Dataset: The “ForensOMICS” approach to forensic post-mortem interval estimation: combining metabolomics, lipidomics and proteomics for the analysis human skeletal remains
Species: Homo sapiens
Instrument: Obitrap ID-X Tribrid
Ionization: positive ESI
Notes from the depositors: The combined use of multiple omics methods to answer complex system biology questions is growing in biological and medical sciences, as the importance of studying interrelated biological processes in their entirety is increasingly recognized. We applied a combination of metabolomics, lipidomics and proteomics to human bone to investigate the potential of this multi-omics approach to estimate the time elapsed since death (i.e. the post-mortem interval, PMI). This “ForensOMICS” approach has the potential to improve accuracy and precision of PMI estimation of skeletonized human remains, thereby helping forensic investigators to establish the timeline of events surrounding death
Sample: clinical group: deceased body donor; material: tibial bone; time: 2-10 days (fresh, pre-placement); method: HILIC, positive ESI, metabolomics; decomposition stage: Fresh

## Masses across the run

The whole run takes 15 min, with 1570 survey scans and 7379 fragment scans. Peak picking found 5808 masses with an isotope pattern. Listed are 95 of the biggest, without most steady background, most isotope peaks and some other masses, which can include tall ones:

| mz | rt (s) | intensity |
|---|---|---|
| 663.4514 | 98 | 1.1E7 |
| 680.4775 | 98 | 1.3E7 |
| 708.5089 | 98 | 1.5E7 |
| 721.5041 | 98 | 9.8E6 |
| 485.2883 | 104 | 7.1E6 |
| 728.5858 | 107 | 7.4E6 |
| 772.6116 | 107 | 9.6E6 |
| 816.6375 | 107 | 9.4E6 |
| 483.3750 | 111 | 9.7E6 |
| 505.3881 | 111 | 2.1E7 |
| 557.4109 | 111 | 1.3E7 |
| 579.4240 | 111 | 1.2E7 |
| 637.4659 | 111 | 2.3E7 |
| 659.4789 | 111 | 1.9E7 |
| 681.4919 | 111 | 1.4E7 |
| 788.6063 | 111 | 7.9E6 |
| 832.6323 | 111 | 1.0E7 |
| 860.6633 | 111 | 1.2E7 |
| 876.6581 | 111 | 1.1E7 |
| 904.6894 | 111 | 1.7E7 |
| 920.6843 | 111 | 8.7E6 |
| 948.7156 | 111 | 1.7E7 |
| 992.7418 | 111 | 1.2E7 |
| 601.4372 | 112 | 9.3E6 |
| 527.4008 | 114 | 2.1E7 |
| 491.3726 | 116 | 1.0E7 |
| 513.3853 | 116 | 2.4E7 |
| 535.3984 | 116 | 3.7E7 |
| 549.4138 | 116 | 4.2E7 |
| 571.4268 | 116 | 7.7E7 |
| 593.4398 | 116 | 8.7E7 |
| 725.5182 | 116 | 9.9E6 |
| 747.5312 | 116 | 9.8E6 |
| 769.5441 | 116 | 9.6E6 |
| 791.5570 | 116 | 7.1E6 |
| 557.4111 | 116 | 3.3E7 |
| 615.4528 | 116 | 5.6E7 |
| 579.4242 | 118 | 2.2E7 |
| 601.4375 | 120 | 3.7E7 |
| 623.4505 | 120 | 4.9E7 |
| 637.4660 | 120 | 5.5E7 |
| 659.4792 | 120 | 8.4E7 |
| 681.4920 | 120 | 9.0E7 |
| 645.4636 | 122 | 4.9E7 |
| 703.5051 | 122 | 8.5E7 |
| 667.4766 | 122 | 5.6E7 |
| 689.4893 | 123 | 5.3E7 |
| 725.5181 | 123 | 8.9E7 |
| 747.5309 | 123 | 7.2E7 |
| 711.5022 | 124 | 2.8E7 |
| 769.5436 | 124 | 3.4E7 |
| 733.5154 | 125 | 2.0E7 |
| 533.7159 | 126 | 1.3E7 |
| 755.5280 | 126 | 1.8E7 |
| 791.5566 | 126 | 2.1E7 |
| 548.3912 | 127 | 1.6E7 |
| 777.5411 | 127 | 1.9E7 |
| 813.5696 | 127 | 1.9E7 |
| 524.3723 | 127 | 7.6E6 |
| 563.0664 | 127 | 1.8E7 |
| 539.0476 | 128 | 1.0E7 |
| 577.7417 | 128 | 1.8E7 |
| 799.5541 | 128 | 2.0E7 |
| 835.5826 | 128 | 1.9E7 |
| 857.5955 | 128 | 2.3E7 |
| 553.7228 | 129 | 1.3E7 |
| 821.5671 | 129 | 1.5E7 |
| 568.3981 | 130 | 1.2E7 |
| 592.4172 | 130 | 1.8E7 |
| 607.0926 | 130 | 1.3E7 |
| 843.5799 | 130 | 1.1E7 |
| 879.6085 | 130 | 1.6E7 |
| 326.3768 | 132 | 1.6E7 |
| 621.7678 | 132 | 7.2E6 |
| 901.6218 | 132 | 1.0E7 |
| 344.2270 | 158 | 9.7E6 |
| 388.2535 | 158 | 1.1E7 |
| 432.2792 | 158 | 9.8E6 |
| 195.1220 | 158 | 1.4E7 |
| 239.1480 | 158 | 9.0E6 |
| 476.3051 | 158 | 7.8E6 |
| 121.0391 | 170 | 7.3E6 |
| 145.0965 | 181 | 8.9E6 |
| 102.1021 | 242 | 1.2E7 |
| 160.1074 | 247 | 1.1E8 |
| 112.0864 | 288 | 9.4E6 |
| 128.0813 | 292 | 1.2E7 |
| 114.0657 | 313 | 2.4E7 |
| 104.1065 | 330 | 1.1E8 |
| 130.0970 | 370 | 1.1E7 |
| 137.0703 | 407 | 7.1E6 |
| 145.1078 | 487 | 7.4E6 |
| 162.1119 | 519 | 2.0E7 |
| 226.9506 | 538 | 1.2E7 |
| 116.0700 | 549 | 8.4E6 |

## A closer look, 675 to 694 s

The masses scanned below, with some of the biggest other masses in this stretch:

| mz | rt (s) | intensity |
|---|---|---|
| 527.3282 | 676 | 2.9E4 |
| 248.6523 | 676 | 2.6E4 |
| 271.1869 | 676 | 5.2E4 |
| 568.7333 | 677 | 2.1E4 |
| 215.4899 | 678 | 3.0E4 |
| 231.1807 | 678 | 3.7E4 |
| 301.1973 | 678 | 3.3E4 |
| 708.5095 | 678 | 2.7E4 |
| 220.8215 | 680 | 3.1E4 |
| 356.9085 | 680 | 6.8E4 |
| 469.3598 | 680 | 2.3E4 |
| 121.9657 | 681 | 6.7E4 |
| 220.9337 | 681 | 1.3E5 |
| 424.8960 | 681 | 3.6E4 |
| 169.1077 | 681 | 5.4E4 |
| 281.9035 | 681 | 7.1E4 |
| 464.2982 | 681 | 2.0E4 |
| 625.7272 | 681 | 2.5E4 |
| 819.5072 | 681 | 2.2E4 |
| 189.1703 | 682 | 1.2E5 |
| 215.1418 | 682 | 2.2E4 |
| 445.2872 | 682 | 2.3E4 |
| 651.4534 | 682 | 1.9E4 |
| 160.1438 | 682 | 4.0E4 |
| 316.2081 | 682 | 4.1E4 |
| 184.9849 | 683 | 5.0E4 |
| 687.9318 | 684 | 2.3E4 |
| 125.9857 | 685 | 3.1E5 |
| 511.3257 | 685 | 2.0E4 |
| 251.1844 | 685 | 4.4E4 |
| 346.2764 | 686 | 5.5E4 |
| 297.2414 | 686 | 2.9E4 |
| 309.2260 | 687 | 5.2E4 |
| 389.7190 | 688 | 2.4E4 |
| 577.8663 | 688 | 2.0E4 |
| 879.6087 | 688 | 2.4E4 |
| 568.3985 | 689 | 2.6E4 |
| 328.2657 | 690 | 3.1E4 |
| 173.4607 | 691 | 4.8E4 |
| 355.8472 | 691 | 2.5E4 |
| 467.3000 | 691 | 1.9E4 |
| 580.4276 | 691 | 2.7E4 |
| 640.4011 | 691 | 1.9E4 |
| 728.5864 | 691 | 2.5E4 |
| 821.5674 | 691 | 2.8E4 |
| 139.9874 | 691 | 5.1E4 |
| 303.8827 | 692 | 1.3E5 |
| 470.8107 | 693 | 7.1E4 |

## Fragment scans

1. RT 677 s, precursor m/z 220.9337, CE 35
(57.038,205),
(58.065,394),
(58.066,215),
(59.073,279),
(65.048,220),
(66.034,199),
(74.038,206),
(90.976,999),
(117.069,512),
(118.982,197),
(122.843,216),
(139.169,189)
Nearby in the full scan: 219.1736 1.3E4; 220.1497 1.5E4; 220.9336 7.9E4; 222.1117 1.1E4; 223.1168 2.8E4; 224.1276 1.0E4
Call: Formula: undetermined. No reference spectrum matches.

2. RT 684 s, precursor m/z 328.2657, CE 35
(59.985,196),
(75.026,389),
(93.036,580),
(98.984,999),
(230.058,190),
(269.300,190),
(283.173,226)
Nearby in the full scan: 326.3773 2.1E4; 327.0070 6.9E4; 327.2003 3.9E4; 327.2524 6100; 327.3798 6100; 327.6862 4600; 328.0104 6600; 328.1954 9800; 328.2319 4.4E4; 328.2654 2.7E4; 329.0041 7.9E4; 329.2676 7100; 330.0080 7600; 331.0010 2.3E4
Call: Best ion formula, uncertain: C19H38NOS+. This ion alone may not settle the call. Much of the strong signal is not assigned to this ion. The spectrum may be mixed.

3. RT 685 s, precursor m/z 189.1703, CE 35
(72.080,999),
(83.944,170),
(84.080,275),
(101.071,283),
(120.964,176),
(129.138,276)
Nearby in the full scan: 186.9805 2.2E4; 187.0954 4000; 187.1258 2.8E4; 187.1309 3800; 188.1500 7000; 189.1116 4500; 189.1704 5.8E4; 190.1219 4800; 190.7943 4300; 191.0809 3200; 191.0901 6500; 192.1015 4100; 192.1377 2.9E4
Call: Tentatively 3-(4-aminobutylamino)propylurea, NCCCCNCCCNC(N)=O (C8H20N4O, [M+H]+). Estimated probability 0.64.
Annotated peaks:
72.080 = C4H10N+
84.080 = C5H10N+
101.071 = C4H9N2O+ (C4H12N2 lost)
129.138 = C7H17N2+ (CH4N2O lost)
Possible structures for C8H20N4O [M+H]+ (probability):
0.64 3-(4-aminobutylamino)propylurea, NCCCCNCCCNC(N)=O
0.03 4-(3-aminopropylamino)butylurea, NCCCNCCCCNC(N)=O (in silico)
0.33 none of these

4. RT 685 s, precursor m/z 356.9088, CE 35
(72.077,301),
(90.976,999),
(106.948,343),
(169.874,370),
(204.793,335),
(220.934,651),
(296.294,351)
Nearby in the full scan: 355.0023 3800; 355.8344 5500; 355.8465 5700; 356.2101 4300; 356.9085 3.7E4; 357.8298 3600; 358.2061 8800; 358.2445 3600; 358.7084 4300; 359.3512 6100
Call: Reads as inorganic or metal-containing ion. Estimated probability 0.65.

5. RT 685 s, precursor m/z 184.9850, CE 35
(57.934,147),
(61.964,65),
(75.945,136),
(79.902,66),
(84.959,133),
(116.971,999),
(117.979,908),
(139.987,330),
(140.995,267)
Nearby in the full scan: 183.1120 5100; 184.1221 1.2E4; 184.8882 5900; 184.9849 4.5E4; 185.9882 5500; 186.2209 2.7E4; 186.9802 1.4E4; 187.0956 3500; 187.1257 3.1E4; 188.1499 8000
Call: Reads as inorganic or metal-containing ion. Estimated probability 0.80.

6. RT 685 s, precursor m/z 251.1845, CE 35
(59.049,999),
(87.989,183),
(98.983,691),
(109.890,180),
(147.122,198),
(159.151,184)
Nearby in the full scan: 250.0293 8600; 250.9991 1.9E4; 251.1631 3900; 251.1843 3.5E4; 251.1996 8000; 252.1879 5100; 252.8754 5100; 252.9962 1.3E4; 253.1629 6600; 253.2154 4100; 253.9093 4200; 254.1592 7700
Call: Ion formula C12H27O5+; adduct and structure open. A better scan would help confirm this. Much of the strong signal is not assigned to this ion.

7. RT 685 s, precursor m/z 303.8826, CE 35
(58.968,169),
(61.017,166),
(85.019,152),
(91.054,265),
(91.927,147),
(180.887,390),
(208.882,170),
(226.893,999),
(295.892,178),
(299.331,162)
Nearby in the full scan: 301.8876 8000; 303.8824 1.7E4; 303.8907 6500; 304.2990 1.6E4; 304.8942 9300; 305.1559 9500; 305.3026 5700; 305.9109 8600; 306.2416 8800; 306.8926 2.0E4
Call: Reads as inorganic or metal-containing ion. Estimated probability 0.65. The spectrum may be mixed.

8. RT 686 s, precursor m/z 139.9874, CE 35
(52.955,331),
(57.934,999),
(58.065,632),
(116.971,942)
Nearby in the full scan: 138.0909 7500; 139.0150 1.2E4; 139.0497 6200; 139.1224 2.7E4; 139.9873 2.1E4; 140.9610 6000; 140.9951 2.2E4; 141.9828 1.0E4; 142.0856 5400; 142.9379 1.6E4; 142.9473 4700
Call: Reads as inorganic or metal-containing ion. A better scan would help confirm this. Estimated probability 0.78.

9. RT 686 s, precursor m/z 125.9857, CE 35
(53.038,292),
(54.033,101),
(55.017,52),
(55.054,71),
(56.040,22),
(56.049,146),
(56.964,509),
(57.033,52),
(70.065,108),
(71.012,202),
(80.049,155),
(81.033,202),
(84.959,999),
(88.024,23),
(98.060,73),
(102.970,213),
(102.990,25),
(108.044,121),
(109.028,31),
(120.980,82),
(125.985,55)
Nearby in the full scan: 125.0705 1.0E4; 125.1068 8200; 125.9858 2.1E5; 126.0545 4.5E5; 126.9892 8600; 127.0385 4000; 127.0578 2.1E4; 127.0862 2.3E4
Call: Reads as calcium adduct ion (CaC3H4NO2+). Estimated probability 0.65. The spectrum may be mixed.

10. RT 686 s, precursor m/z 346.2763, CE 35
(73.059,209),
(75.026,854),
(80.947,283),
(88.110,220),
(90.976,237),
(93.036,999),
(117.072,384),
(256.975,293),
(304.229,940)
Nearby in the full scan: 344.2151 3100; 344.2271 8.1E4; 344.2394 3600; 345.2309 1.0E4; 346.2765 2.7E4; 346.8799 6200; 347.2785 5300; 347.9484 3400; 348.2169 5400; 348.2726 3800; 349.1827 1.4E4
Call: Best ion formula, uncertain: C19H40NO2S+. A better scan would help confirm this. Estimated probability 0.78.
Annotated peaks:
75.026 = C3H7S+
93.036 = C3H9OS+
117.072 = C6H13S+
304.229 = C16H34NO2S+ (C3H6 lost)

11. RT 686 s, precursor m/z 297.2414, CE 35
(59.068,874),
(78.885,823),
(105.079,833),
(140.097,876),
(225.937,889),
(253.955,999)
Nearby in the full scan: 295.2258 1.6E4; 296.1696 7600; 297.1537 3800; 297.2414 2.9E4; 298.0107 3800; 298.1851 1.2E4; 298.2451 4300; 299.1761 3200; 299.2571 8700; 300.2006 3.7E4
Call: Best ion formula, uncertain: C18H33O3+. A better scan would help confirm this. Much of the strong signal is not assigned to this ion.

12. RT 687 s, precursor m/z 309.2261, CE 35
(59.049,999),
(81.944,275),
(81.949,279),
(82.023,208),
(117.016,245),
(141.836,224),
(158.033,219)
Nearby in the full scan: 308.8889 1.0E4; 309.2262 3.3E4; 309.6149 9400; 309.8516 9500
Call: Best ion formula, uncertain: C15H33O6+. A better scan would help confirm this. Much of the strong signal is not assigned to this ion.

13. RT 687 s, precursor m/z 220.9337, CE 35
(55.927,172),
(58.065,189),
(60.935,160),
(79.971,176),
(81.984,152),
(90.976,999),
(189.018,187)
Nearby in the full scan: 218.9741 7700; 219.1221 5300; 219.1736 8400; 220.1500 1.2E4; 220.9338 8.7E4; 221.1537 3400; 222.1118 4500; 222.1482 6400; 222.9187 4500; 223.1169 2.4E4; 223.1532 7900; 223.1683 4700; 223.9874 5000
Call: Reads as inorganic or metal-containing ion. Estimated probability 0.65.

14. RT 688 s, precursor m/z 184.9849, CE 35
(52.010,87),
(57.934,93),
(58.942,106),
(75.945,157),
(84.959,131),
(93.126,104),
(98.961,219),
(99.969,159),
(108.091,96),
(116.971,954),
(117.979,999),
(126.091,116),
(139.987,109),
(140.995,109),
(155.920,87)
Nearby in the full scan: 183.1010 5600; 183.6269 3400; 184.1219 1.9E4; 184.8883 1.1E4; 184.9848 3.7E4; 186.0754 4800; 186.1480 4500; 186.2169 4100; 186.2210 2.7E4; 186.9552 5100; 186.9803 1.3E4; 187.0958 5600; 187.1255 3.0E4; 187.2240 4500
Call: Reads as inorganic or metal-containing ion. Estimated probability 0.80.

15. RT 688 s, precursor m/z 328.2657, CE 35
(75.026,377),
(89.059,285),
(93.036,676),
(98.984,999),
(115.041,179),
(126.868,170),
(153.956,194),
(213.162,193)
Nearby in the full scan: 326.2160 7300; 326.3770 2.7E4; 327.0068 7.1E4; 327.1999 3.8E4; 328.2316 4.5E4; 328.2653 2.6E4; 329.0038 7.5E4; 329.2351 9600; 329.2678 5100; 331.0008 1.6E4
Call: Best ion formula, uncertain: C19H38NOS+. This ion alone may not settle the call. Much of the strong signal is not assigned to this ion. The spectrum may be mixed.

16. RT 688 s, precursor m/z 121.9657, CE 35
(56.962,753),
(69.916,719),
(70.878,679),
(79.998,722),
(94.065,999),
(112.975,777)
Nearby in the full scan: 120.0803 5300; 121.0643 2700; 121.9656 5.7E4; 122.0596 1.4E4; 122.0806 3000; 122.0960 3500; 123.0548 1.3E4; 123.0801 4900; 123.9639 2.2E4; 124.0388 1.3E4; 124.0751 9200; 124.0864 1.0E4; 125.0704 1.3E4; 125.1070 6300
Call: Reads as inorganic or metal-containing ion. Estimated probability 0.65.

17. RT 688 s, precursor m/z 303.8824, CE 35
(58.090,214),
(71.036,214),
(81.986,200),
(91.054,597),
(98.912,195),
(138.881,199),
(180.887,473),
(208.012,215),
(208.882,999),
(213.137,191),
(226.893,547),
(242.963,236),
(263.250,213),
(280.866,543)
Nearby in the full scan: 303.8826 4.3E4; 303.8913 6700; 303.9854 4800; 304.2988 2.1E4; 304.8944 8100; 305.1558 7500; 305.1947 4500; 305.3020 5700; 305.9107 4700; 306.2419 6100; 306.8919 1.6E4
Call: Reads as inorganic or metal-containing ion. Estimated probability 0.80.

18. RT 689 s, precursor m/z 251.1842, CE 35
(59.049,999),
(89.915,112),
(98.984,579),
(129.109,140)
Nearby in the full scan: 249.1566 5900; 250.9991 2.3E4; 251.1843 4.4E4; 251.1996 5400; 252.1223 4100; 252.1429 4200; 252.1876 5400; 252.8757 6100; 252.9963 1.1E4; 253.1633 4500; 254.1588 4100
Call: Best ion formula, uncertain: C12H27O5+. Estimated probability 0.71.
Annotated peaks:
59.049 = C3H7O+
Possible structures for C12H26O5 [M+H]+ (probability):
0.37 Tetrapropylene glycol, CC(O)COC(C)COC(C)COC(C)CO
0.63 none of these

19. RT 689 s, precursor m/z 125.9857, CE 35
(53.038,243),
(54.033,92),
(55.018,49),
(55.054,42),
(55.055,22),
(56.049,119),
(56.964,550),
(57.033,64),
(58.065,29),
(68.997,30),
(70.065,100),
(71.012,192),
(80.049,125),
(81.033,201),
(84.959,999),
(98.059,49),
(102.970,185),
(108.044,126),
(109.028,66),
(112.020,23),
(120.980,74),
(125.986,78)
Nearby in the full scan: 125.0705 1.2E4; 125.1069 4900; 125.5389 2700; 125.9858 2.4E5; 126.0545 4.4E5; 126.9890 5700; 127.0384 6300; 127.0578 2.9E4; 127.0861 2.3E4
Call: Reads as calcium adduct ion (CaC3H4NO2+). Estimated probability 0.65. The spectrum may be mixed.

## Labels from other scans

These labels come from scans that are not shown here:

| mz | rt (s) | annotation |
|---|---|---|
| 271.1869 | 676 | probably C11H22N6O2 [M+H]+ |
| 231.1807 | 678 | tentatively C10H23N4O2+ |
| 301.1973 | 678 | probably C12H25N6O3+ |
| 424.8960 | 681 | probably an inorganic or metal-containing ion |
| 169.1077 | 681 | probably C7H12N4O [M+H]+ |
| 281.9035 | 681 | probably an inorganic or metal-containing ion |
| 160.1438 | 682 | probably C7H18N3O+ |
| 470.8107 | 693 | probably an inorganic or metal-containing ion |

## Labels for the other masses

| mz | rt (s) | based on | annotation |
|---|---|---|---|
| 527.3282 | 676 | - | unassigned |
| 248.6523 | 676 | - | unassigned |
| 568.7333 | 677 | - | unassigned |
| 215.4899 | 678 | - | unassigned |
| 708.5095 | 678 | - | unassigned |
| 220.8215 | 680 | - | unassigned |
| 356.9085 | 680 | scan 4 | probably an inorganic or metal-containing ion |
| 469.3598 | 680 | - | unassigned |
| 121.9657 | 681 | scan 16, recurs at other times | probably an inorganic or metal-containing ion (perhaps background, or a peak's tail) |
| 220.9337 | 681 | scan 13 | probably an inorganic or metal-containing ion |
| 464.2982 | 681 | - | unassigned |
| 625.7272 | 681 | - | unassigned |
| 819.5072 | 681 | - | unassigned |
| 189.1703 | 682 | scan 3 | tentatively 3-(4-aminobutylamino)propylurea, C8H20N4O [M+H]+ |
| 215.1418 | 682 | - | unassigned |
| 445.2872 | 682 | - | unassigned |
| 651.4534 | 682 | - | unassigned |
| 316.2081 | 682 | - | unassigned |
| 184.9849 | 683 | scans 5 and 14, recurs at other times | probably an inorganic or metal-containing ion (perhaps background, or a peak's tail) |
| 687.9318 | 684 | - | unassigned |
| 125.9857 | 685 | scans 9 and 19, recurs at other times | probably a calcium adduct ion (perhaps background, or a peak's tail) |
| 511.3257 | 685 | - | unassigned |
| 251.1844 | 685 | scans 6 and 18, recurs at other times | probably C12H27O5+ (the spectrum may be mixed) (perhaps background, or a peak's tail) |
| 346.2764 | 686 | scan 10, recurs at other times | tentatively C19H40NO2S+ (perhaps background, or a peak's tail) |
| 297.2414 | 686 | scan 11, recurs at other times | tentatively C18H33O3+ (the spectrum may be mixed) (perhaps background, or a peak's tail) |
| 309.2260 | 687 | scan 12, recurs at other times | tentatively C15H33O6+ (the spectrum may be mixed) (perhaps background, or a peak's tail) |
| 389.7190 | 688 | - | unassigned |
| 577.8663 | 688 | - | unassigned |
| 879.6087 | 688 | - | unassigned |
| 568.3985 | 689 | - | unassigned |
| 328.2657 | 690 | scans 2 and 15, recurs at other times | tentatively C19H38NOS+ (the spectrum may be mixed) (perhaps background, or a peak's tail) |
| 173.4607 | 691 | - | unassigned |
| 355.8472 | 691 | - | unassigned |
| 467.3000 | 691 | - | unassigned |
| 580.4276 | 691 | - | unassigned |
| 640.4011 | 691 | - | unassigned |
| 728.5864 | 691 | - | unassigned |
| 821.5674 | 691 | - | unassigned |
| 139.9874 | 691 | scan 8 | probably an inorganic or metal-containing ion |
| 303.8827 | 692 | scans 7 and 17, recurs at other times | probably an inorganic or metal-containing ion (perhaps background, or a peak's tail) |